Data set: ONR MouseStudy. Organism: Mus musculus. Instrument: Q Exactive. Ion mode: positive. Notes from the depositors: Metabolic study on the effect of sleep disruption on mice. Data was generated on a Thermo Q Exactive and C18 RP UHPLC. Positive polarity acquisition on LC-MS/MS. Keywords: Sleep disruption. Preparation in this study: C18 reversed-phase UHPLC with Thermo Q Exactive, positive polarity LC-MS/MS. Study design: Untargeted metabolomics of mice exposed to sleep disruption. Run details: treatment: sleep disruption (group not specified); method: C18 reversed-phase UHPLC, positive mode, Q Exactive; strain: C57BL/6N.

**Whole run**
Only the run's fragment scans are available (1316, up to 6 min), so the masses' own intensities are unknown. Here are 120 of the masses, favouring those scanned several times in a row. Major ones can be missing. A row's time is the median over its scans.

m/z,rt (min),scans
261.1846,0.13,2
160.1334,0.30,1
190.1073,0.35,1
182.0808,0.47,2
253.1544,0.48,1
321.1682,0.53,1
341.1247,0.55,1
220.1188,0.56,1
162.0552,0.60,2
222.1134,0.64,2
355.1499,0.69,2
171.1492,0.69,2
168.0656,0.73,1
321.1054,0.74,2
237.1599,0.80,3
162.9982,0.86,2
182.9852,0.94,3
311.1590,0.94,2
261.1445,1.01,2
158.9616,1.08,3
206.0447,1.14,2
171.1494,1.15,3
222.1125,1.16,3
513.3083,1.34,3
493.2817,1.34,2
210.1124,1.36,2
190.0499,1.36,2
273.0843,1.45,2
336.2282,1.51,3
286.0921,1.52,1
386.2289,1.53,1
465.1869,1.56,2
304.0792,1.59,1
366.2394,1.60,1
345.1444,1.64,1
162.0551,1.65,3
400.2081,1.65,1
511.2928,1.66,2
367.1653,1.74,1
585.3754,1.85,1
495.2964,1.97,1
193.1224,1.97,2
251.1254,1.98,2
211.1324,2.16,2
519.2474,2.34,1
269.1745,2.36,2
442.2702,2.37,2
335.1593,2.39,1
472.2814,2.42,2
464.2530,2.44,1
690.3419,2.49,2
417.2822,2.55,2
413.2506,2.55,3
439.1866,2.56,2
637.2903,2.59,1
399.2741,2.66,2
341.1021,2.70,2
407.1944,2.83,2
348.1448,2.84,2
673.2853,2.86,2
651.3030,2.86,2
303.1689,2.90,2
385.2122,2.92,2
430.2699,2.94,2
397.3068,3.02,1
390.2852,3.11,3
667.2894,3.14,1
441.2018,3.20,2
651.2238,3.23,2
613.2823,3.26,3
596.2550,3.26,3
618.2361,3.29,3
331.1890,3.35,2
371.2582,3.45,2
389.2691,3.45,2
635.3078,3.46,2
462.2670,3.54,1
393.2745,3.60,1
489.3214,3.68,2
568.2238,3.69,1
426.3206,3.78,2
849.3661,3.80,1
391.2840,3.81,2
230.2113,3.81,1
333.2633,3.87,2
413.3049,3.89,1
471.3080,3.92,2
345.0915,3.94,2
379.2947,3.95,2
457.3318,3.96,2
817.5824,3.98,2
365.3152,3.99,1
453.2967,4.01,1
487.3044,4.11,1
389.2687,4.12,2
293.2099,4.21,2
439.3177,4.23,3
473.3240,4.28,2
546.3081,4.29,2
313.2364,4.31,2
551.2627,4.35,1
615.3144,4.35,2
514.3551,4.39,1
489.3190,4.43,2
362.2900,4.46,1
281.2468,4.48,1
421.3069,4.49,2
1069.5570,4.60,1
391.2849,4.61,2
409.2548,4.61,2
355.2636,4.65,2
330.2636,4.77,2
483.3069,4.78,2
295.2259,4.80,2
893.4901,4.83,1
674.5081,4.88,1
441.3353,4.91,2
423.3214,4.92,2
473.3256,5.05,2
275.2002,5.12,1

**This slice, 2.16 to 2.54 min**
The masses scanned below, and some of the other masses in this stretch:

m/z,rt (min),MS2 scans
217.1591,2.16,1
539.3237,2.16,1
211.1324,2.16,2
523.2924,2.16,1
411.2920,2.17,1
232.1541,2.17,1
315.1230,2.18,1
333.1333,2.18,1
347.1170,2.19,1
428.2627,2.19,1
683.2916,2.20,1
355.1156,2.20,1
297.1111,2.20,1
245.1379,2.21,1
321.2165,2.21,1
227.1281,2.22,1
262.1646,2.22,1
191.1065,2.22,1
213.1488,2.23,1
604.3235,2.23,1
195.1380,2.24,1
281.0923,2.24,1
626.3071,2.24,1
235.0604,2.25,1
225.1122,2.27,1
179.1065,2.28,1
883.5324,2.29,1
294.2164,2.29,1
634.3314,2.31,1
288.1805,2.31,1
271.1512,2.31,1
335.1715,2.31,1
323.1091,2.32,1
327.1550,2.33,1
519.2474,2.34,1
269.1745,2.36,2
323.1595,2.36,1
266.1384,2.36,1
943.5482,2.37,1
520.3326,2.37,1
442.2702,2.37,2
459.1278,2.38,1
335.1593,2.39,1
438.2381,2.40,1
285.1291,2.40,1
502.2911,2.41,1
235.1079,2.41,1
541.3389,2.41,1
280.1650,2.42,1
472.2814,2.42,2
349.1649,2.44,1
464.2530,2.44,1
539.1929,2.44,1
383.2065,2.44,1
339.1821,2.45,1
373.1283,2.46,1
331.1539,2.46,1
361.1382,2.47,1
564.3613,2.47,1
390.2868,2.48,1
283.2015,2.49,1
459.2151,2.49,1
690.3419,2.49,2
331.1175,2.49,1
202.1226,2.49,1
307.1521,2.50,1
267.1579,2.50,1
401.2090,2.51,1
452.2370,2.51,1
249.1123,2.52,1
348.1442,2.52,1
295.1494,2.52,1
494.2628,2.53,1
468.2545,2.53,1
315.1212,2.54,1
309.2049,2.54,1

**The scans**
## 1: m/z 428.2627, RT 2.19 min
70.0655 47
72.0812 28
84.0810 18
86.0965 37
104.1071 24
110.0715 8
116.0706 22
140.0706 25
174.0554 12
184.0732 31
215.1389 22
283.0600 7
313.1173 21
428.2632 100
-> Low-mass fragments fit 116.0706 C5H10NO2+, 104.1071 C5H14NO+, 86.0965 C5H12N+, 84.0810 C5H10N+, 72.0812 C4H10N+, 70.0655 C4H8N+.

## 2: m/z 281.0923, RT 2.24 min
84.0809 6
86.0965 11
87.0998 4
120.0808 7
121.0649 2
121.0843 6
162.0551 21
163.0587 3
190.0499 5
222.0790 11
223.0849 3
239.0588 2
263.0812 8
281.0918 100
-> Best ion formula, uncertain: C16H13N2O3+.
Peak formulas, by exact mass:
- 121.0649: C8H9O+
- 162.0551: C9H8NO2+
- 190.0499: C10H8NO3+
- 222.0790: C14H10N2O+•
- 239.0588: C14H9NO3+•
- 263.0812: C16H11N2O2+
- 281.0918: C16H13N2O3+ precursor

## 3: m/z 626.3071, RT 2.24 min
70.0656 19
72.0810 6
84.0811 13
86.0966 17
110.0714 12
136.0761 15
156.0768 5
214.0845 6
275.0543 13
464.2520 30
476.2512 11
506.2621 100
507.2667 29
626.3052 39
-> Low-mass fragments fit 156.0768 C6H10N3O2+, 136.0761 C8H10NO+, 86.0966 C5H12N+, 84.0811 C5H10N+, 72.0810 C4H10N+, 70.0656 C4H8N+.

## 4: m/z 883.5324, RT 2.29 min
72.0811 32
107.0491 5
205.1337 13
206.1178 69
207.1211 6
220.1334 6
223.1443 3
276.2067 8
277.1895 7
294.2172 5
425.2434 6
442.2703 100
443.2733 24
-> Composition C50H71N6O8+; not identified further.
Peak formulas, by exact mass:
- 72.0811: C4H10N+
- 107.0491: C7H7O+
- 205.1337: C12H17N2O+
- 206.1178: C12H16NO2+
- 220.1334: C13H18NO2+
- 276.2067: C16H26N3O+
- 294.2172: C16H28N3O2+
- 442.2703: C25H36N3O4+

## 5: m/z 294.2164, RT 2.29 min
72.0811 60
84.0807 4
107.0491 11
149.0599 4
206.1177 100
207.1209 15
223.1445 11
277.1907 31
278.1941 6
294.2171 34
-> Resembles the [M+H]+ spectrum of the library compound (NCCCCNCCCNC(=O)C=Cc1ccccc1, m/z 276.2070); the precursor differs by +H2O. Ion formula C16H28N3O2+. Probably water added: a hydrated form, or a less dehydrated ion of the same compound; the site is not known. The link is tentative.
Peak formulas, by exact mass:
- 72.0811: C4H10N+
- 149.0599: C9H9O2+
- 206.1177: C12H16NO2+
- 223.1445: C12H19N2O2+
- 277.1907: C16H25N2O2+
- 294.2171: C16H28N3O2+ precursor

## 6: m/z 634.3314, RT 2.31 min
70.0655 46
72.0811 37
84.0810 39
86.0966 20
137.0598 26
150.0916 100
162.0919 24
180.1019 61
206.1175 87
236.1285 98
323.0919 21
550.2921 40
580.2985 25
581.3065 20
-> Neutral losses: 3 H2O to 580.2985. Low-mass fragments fit 150.0916 C9H12NO+, 86.0966 C5H12N+, 84.0810 C5H10N+, 72.0811 C4H10N+, 70.0655 C4H8N+. Candidate ion formulas, none certain: C32H48N3O10+, score 0.09.

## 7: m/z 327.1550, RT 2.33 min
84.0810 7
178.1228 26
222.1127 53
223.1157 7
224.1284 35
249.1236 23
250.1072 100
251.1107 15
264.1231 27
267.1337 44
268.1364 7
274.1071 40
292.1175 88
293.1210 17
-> Best ion formula, uncertain: C15H23N2O6+.
Peak formulas, by exact mass:
- 84.0810: C5H10N+
- 178.1228: C11H16NO+
- 222.1127: C12H16NO3+
- 224.1284: C12H18NO3+
- 249.1236: C13H17N2O3+
- 250.1072: C13H16NO4+
- 264.1231: C14H18NO4+
- 267.1337: C13H19N2O4+
- 274.1071: C15H16NO4+
- 292.1175: C15H18NO5+

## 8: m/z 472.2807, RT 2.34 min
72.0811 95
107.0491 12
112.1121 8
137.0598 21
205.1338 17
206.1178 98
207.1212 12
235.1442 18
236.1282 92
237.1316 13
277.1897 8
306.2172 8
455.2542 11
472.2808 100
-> Ion C26H38N3O5+, likely [M+H]+ of C26H37N3O5; structure open. Likely class: Phenols.
Peak formulas, by exact mass:
- 72.0811: C4H10N+
- 107.0491: C7H7O+
- 112.1121: C7H14N+
- 137.0598: C8H9O2+
- 205.1338: C12H17N2O+
- 206.1178: C12H16NO2+
- 235.1442: C13H19N2O2+
- 236.1282: C13H18NO3+
- 277.1897: C16H25N2O2+
- 306.2172: C17H28N3O2+
- 455.2542: C26H35N2O5+
- 472.2808: C26H38N3O5+ precursor
Chance of each structure for C26H37N3O5 [M+H]+:
- 0.12 COc1cc(CCC(=O)NCCCN(CCCCN)C(=O)CCc2ccc(O)cc2)ccc1O (in silico)
- 0.05 COc1cc(CCC(=O)N(CCCCN)CCCNC(=O)CCc2ccc(O)cc2)ccc1O (in silico)
- 0.83 not listed

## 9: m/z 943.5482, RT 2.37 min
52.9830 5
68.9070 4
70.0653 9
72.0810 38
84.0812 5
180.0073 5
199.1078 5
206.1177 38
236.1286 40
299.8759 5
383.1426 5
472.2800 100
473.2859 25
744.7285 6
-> Best ion formula, uncertain: C52H75N6O10+. This ion alone may not settle the call.
Peak formulas, by exact mass:
- 70.0653: C4H8N+
- 72.0810: C4H10N+
- 84.0812: C5H10N+
- 199.1078: C9H15N2O3+
- 206.1177: C12H16NO2+
- 236.1286: C13H18NO3+
- 472.2800: C26H38N3O5+

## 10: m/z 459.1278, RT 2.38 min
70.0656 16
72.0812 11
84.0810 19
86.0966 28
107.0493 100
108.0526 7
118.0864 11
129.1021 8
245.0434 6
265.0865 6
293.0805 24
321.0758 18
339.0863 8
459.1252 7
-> Low-mass fragments fit 118.0864 C5H12NO2+, 107.0493 C7H7O+, 86.0966 C5H12N+, 84.0810 C5H10N+, 72.0812 C4H10N+, 70.0656 C4H8N+.

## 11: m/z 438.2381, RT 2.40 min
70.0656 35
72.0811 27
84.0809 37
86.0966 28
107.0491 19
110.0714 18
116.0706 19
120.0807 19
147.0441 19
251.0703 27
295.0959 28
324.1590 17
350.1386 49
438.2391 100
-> Ion C25H32N3O4+, likely [M+H]+ of C25H31N3O4; structure open. This scan alone may not settle the call.
Peak formulas, by exact mass:
- 70.0656: C4H8N+
- 72.0811: C4H10N+
- 84.0809: C5H10N+
- 86.0966: C5H12N+
- 107.0491: C7H7O+
- 110.0714: C5H8N3+
- 116.0706: C5H10NO2+
- 120.0807: C8H10N+
- 147.0441: C9H7O2+
- 251.0703: C16H11O3+
- 295.0959: C18H15O4+
- 324.1590: C20H22NO3+
- 350.1386: C21H20NO4+
- 438.2391: C25H32N3O4+ precursor
Chance of each structure for C25H31N3O4 [M+H]+:
- 0.17 Lunarine, O=C1CCC23C=CC(=O)NCCCCNCCCNC(=O)C=Cc4ccc(c2c4)OC3C1
- 0.13 Dicoumaroyl Spermidine, O=C(C=Cc1ccc(O)cc1)NCCCCNCCCNC(=O)C=Cc1ccc(O)cc1
- 0.03 O=C1CCC23C=CC(=O)NCCCNCCCCNC(=O)C=Cc4ccc(c2c4)OC3C1
- 0.67 not listed

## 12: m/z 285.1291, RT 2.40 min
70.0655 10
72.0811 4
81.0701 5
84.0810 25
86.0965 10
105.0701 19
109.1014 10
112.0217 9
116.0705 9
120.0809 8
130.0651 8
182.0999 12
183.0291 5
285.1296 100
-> Low-mass fragments fit 116.0705 C5H10NO2+, 109.1014 C8H13+, 105.0701 C8H9+, 84.0810 C5H10N+, 81.0701 C6H9+, 72.0811 C4H10N+, 70.0655 C4H8N+.

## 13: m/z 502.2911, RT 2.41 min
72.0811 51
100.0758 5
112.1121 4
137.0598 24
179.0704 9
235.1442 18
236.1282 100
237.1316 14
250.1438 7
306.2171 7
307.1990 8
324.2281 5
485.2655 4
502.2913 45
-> Ion C27H40N3O6+, likely [M+H]+ of C27H39N3O6; structure open. Likely class: Phenols.
Peak formulas, by exact mass:
- 72.0811: C4H10N+
- 100.0758: C5H10NO+
- 112.1121: C7H14N+
- 137.0598: C8H9O2+
- 179.0704: C10H11O3+
- 235.1442: C13H19N2O2+
- 236.1282: C13H18NO3+
- 250.1438: C14H20NO3+
- 306.2171: C17H28N3O2+
- 324.2281: C17H30N3O3+
- 485.2655: C27H37N2O6+
- 502.2913: C27H40N3O6+ precursor
Chance of each structure for C27H39N3O6 [M+H]+:
- 0.16 COc1cc(CCC(=O)NCCCCNCCCNC(=O)CCc2ccc(O)c(OC)c2)ccc1O (in silico)
- 0.03 COc1ccc(CCC(=O)NCCCCNCCCNC(=O)CCc2ccc(OC)c(O)c2)cc1O (in silico)
- 0.81 not listed

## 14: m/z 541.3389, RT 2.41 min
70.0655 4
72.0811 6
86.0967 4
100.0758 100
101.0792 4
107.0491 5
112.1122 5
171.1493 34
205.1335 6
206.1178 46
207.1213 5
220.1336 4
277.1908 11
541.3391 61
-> Ion C30H45N4O5+, likely [M+H]+ of C30H44N4O5; structure open. Likely class: Phenols.
Peak formulas, by exact mass:
- 70.0655: C4H8N+
- 72.0811: C4H10N+
- 100.0758: C5H10NO+
- 107.0491: C7H7O+
- 112.1122: C7H14N+
- 171.1493: C9H19N2O+
- 205.1335: C12H17N2O+
- 206.1178: C12H16NO2+
- 220.1336: C13H18NO2+
- 277.1908: C16H25N2O2+
- 541.3391: C30H45N4O5+ precursor
Chance of each structure for C30H44N4O5 [M+H]+:
- 0.20 CC(=O)NCCCNCCCCN(CCCNC(=O)CCc1ccc(O)cc1)C(=O)CCc1ccc(O)cc1 (in silico)
- 0.80 not listed

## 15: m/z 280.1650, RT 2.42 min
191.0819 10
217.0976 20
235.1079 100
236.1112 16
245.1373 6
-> Best ion formula, uncertain: C14H22N3O3+.
Peak formulas, by exact mass:
- 191.0819: C10H11N2O2+
- 217.0976: C12H13N2O2+
- 235.1079: C12H15N2O3+

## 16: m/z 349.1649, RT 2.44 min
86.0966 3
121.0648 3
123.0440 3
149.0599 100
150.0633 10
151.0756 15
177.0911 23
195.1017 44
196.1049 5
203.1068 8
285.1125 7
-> Best ion formula, uncertain: C19H25O6+.
Peak formulas, by exact mass:
- 149.0599: C9H9O2+
- 151.0756: C9H11O2+
- 177.0911: C11H13O2+
- 195.1017: C11H15O3+
- 203.1068: C13H15O2+
- 285.1125: C17H17O4+

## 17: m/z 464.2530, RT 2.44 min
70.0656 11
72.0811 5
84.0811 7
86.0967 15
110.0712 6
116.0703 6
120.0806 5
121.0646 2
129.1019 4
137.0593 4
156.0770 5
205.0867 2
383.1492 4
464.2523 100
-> Best ion formula, uncertain: C25H35N3NaO4+. This ion alone may not settle the call.
Peak formulas, by exact mass:
- 70.0656: C4H8N+
- 72.0811: C4H10N+
- 84.0811: C5H10N+
- 86.0967: C5H12N+
- 110.0712: C5H8N3+
- 116.0703: C5H10NO2+
- 120.0806: C8H10N+
- 121.0646: C8H9O+
- 129.1019: C6H13N2O+
- 137.0593: C8H9O2+
- 156.0770: C6H10N3O2+
- 205.0867: C12H13O3+
- 464.2523: C25H35N3NaO4+ precursor

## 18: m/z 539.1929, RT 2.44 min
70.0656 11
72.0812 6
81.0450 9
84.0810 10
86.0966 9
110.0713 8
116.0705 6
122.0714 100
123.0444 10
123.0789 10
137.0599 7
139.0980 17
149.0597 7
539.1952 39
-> Low-mass fragments fit 123.0444 C7H7O2+, 116.0705 C5H10NO2+, 110.0713 C5H8N3+, 86.0966 C5H12N+, 84.0810 C5H10N+, 81.0450 C4H5N2+, 72.0812 C4H10N+, 70.0656 C4H8N+.

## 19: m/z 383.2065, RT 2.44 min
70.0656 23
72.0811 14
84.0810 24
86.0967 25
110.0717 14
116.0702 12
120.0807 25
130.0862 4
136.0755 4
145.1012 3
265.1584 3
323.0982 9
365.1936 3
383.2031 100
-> Low-mass fragments fit 145.1012 C11H13+, 120.0807 C8H10N+, 116.0702 C5H10NO2+, 86.0967 C5H12N+, 84.0810 C5H10N+, 72.0811 C4H10N+, 70.0656 C4H8N+. Candidate ion formulas, none certain: C21H27N4O3+, score 0.08.

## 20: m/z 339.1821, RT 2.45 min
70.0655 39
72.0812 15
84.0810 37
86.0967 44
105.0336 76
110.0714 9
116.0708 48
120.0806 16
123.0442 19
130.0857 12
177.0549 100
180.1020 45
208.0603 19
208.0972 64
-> Low-mass fragments fit 123.0442 C7H7O2+, 120.0806 C8H10N+, 116.0708 C5H10NO2+, 86.0967 C5H12N+, 84.0810 C5H10N+, 72.0812 C4H10N+, 70.0655 C4H8N+.

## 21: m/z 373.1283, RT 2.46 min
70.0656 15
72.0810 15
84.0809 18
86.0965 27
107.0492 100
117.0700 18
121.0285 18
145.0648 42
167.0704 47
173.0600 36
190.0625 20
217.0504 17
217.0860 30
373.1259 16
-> Low-mass fragments fit 117.0700 C9H9+, 107.0492 C7H7O+, 86.0965 C5H12N+, 84.0809 C5H10N+, 72.0810 C4H10N+, 70.0656 C4H8N+. Candidate ion formulas, none certain: C21H17N4O3+, score 0.14.

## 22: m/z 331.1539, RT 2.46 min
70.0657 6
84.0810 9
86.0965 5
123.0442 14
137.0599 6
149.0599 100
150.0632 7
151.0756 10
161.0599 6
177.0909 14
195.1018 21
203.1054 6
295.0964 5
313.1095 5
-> Ion C19H23O5+, likely [M+H]+ of C19H22O5; structure open.
Peak formulas, by exact mass:
- 123.0442: C7H7O2+
- 137.0599: C8H9O2+
- 149.0599: C9H9O2+
- 151.0756: C9H11O2+
- 161.0599: C10H9O2+
- 177.0909: C11H13O2+
- 195.1018: C11H15O3+
Chance of each structure for C19H22O5 [M+H]+:
- 0.14 COc1ccc2c(c1CCCO)OC(c1ccc(O)cc1O)CC2 (in silico)
- 0.86 not listed

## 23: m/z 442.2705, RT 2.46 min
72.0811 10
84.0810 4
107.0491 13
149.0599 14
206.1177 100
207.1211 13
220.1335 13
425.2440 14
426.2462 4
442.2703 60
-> Ion C25H36N3O4+, likely [M+H]+ of C25H35N3O4; structure open.
Peak formulas, by exact mass:
- 72.0811: C4H10N+
- 107.0491: C7H7O+
- 149.0599: C9H9O2+
- 206.1177: C12H16NO2+
- 220.1335: C13H18NO2+
- 425.2440: C25H33N2O4+
- 442.2703: C25H36N3O4+ precursor
Chance of each structure for C25H35N3O4 [M+H]+:
- 0.14 O=C(CCc1ccccc1O)NCCCCNCCCNC(=O)CCc1ccccc1O (in silico)
- 0.86 not listed

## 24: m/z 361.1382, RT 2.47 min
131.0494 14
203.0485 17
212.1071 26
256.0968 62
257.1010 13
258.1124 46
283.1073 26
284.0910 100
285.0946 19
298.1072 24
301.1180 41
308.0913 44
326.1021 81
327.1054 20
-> Best ion formula, uncertain: C18H21N2O6+. This spectrum alone may not be enough to confirm it.
Peak formulas, by exact mass:
- 131.0494: C9H7O+
- 212.1071: C14H14NO+
- 256.0968: C15H14NO3+
- 258.1124: C15H16NO3+
- 283.1073: C16H15N2O3+
- 284.0910: C16H14NO4+
- 298.1072: C17H16NO4+
- 301.1180: C16H17N2O4+
- 308.0913: C18H14NO4+
- 326.1021: C18H16NO5+

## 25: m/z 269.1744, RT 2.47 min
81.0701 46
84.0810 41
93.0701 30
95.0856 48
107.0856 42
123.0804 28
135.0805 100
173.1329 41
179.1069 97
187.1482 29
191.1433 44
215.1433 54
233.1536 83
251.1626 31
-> Neutral losses: 2 H2O to 233.1536, 3 H2O to 215.1433. Low-mass fragments fit 135.0805 C9H11O+, 107.0856 C8H11+, 95.0856 C7H11+, 93.0701 C7H9+, 84.0810 C5H10N+, 81.0701 C6H9+.

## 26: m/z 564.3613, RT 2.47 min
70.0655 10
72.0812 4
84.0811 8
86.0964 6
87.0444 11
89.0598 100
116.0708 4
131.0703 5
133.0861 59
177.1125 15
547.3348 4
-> Composition C24H54NO13+; not identified further. Likely class: Organooxygen compounds.
Peak formulas, by exact mass:
- 87.0444: C4H7O2+
- 89.0598: C4H9O2+
- 131.0703: C6H11O3+
- 133.0861: C6H13O3+
- 177.1125: C8H17O4+
- 547.3348: C24H51O13+

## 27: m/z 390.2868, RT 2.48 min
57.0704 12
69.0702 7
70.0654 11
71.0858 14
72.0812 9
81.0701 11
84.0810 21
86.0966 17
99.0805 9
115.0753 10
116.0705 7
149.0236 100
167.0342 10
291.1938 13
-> Best ion formula, uncertain: C20H40NO6+. This scan alone may not settle the call.
Peak formulas, by exact mass:
- 57.0704: C4H9+
- 69.0702: C5H9+
- 71.0858: C5H11+
- 81.0701: C6H9+
- 99.0805: C6H11O+
- 115.0753: C6H11O2+
- 149.0236: C8H5O3+
- 167.0342: C8H7O4+

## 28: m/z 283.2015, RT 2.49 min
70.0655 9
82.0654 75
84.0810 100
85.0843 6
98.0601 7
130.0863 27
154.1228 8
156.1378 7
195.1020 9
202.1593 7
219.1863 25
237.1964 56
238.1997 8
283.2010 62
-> Composition C15H27N2O3+; not identified further. Likely class: Carboxylic acids and derivatives.
Peak formulas, by exact mass:
- 70.0655: C4H8N+
- 82.0654: C5H8N+
- 84.0810: C5H10N+
- 98.0601: C5H8NO+
- 130.0863: C6H12NO2+
- 154.1228: C9H16NO+
- 156.1378: C9H18NO+
- 195.1020: C11H15O3+
- 202.1593: C14H20N+
- 219.1863: C14H23N2+
- 237.1964: C14H25N2O+
- 283.2010: C15H27N2O3+ precursor

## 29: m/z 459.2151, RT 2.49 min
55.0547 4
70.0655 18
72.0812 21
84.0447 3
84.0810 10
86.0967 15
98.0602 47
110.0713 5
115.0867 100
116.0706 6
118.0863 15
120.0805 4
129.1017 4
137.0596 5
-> Low-mass fragments fit 118.0863 C5H12NO2+, 116.0706 C5H10NO2+, 115.0867 C5H11N2O+, 110.0713 C5H8N3+, 98.0602 C5H8NO+, 86.0967 C5H12N+, 84.0810 C5H10N+, 72.0812 C4H10N+, 70.0655 C4H8N+.

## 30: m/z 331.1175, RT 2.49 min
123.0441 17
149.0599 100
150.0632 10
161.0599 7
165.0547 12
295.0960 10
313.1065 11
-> Ion C18H19O6+, likely [M+H]+ of C18H18O6; structure open. Likely class: Furanoid lignans.
Peak formulas, by exact mass:
- 123.0441: C7H7O2+
- 149.0599: C9H9O2+
- 161.0599: C10H9O2+
- 165.0547: C9H9O3+
- 295.0960: C18H15O4+
- 313.1065: C18H17O5+
Chance of each structure for C18H18O6 [M+H]+:
- 0.13 3,4-bis[(3,4-dihydroxyphenyl)methyl]oxolan-2-one, O=C1OCC(Cc2ccc(O)c(O)c2)C1Cc1ccc(O)c(O)c1
- 0.06 O=C1OCC(Cc2cc(O)cc(O)c2)C1Cc1cc(O)cc(O)c1 (in silico)
- 0.81 not listed

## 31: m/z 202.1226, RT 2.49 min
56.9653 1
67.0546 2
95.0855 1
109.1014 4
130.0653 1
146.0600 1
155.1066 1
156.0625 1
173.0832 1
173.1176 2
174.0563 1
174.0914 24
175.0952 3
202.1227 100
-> Composition C13H16NO+; not identified further.
Peak formulas, by exact mass:
- 67.0546: C5H7+
- 95.0855: C7H11+
- 109.1014: C8H13+
- 130.0653: C9H8N+
- 146.0600: C9H8NO+
- 174.0914: C11H12NO+
- 202.1227: C13H16NO+ precursor

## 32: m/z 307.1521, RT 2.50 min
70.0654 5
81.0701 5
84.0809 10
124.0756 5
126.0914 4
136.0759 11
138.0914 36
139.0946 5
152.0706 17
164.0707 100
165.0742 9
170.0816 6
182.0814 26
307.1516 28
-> Low-mass fragments fit 170.0816 C8H12NO3+, 138.0914 C8H12NO+, 136.0759 C8H10NO+, 84.0809 C5H10N+, 81.0701 C6H9+.

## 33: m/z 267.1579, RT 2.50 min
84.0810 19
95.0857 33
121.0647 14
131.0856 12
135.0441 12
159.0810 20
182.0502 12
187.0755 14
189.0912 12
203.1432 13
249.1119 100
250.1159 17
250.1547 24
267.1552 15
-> Neutral losses: CH2O2 + H2O to 203.1432. Low-mass fragments fit 131.0856 C10H11+, 95.0857 C7H11+, 84.0810 C5H10N+.

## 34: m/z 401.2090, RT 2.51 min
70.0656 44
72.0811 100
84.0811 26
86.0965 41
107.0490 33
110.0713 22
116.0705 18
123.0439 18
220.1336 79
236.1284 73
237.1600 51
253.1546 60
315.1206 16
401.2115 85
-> Low-mass fragments fit 116.0705 C5H10NO2+, 86.0965 C5H12N+, 84.0811 C5H10N+, 72.0811 C4H10N+, 70.0656 C4H8N+. Candidate ion formulas, none certain: C19H33N2O5S+, score 0.17.

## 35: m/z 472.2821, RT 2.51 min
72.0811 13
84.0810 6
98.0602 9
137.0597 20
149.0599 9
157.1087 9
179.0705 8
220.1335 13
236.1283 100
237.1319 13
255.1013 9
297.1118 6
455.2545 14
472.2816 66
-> Ion C26H38N3O5+, likely [M+H]+ of C26H37N3O5; structure open. This scan alone may not settle the call.
Peak formulas, by exact mass:
- 72.0811: C4H10N+
- 84.0810: C5H10N+
- 98.0602: C5H8NO+
- 137.0597: C8H9O2+
- 149.0599: C9H9O2+
- 179.0705: C10H11O3+
- 220.1335: C13H18NO2+
- 236.1283: C13H18NO3+
- 255.1013: C16H15O3+
- 297.1118: C18H17O4+
- 455.2545: C26H35N2O5+
- 472.2816: C26H38N3O5+ precursor
Chance of each structure for C26H37N3O5 [M+H]+:
- 0.09 COc1cc(CCC(=O)NCCCN(CCCCN)C(=O)CCc2ccc(O)cc2)ccc1O (in silico)
- 0.04 COc1cc(CCC(=O)N(CCCCN)CCCNC(=O)CCc2ccc(O)cc2)ccc1O (in silico)
- 0.87 not listed

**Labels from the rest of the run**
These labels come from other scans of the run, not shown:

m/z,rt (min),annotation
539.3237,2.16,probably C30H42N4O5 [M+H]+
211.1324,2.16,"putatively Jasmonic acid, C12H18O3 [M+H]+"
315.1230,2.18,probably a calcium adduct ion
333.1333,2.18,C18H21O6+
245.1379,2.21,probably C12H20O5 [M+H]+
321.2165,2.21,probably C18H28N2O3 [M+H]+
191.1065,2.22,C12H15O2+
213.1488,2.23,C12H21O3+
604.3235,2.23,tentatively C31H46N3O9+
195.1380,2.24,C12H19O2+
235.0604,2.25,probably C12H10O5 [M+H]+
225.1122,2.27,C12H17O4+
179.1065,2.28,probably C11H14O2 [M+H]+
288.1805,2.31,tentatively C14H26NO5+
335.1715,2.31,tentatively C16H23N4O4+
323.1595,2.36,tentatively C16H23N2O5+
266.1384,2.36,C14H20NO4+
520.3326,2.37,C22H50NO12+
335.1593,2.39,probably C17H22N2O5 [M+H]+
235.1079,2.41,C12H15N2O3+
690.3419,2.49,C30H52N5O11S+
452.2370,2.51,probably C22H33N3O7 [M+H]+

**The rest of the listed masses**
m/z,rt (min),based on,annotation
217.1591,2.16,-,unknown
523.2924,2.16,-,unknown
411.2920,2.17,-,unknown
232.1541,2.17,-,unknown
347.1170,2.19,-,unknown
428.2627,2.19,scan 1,unknown
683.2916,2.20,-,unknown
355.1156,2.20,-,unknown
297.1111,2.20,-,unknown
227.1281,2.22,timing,probably [M+H-H2O]+ of the molecule that gives 245.1379 (C12H20O5)
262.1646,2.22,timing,probably [M+NH4]+ of the molecule that gives 245.1379 (C12H20O5)
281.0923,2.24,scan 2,tentatively C16H13N2O3+
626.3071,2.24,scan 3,unknown
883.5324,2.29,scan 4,C50H71N6O8+
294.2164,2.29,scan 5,C16H28N3O2+
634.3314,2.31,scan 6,unknown
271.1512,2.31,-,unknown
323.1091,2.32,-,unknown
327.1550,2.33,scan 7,tentatively C15H23N2O6+
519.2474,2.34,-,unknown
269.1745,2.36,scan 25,unknown
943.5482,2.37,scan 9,tentatively C52H75N6O10+
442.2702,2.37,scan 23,probably C25H35N3O4 [M+H]+
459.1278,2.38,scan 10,unknown
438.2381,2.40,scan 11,probably C25H31N3O4 [M+H]+
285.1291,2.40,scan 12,unknown
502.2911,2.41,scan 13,probably C27H39N3O6 [M+H]+
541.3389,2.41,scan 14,probably C30H44N4O5 [M+H]+
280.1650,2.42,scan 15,tentatively C14H22N3O3+
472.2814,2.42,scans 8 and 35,probably C26H37N3O5 [M+H]+
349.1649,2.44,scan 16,tentatively C19H25O6+
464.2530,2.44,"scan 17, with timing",probably [M+Na]+ of the molecule that gives 442.2702 (C25H35N3O4)
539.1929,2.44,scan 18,unknown
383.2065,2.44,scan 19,unknown
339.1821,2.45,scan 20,unknown
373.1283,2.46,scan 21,unknown
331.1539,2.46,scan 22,probably C19H22O5 [M+H]+
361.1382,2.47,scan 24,tentatively C18H21N2O6+
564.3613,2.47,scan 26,C24H54NO13+
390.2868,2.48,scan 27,tentatively C20H40NO6+
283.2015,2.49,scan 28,C15H27N2O3+
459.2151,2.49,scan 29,unknown
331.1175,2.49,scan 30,probably C18H18O6 [M+H]+
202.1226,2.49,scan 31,C13H16NO+
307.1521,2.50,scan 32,unknown
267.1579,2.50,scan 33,unknown
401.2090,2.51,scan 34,unknown
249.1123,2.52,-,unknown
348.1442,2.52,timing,probably [M+NH4]+ of the molecule that gives 331.1175 (C18H18O6)
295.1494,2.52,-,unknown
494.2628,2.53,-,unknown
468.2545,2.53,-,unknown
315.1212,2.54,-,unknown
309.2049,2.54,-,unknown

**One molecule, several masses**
- At 2.21 min, 3 masses probably come from one molecule, C12H20O5: 245.1379 [M+H]+, 262.1646 [M+NH4]+ and 227.1281 [M+H-H2O]+.
- At 2.37 min, 2 masses probably come from one molecule, C25H35N3O4: 442.2702 [M+H]+ and 464.2530 [M+Na]+.
- At 2.49 min, 2 masses probably come from one molecule, C18H18O6: 331.1175 [M+H]+ and 348.1442 [M+NH4]+.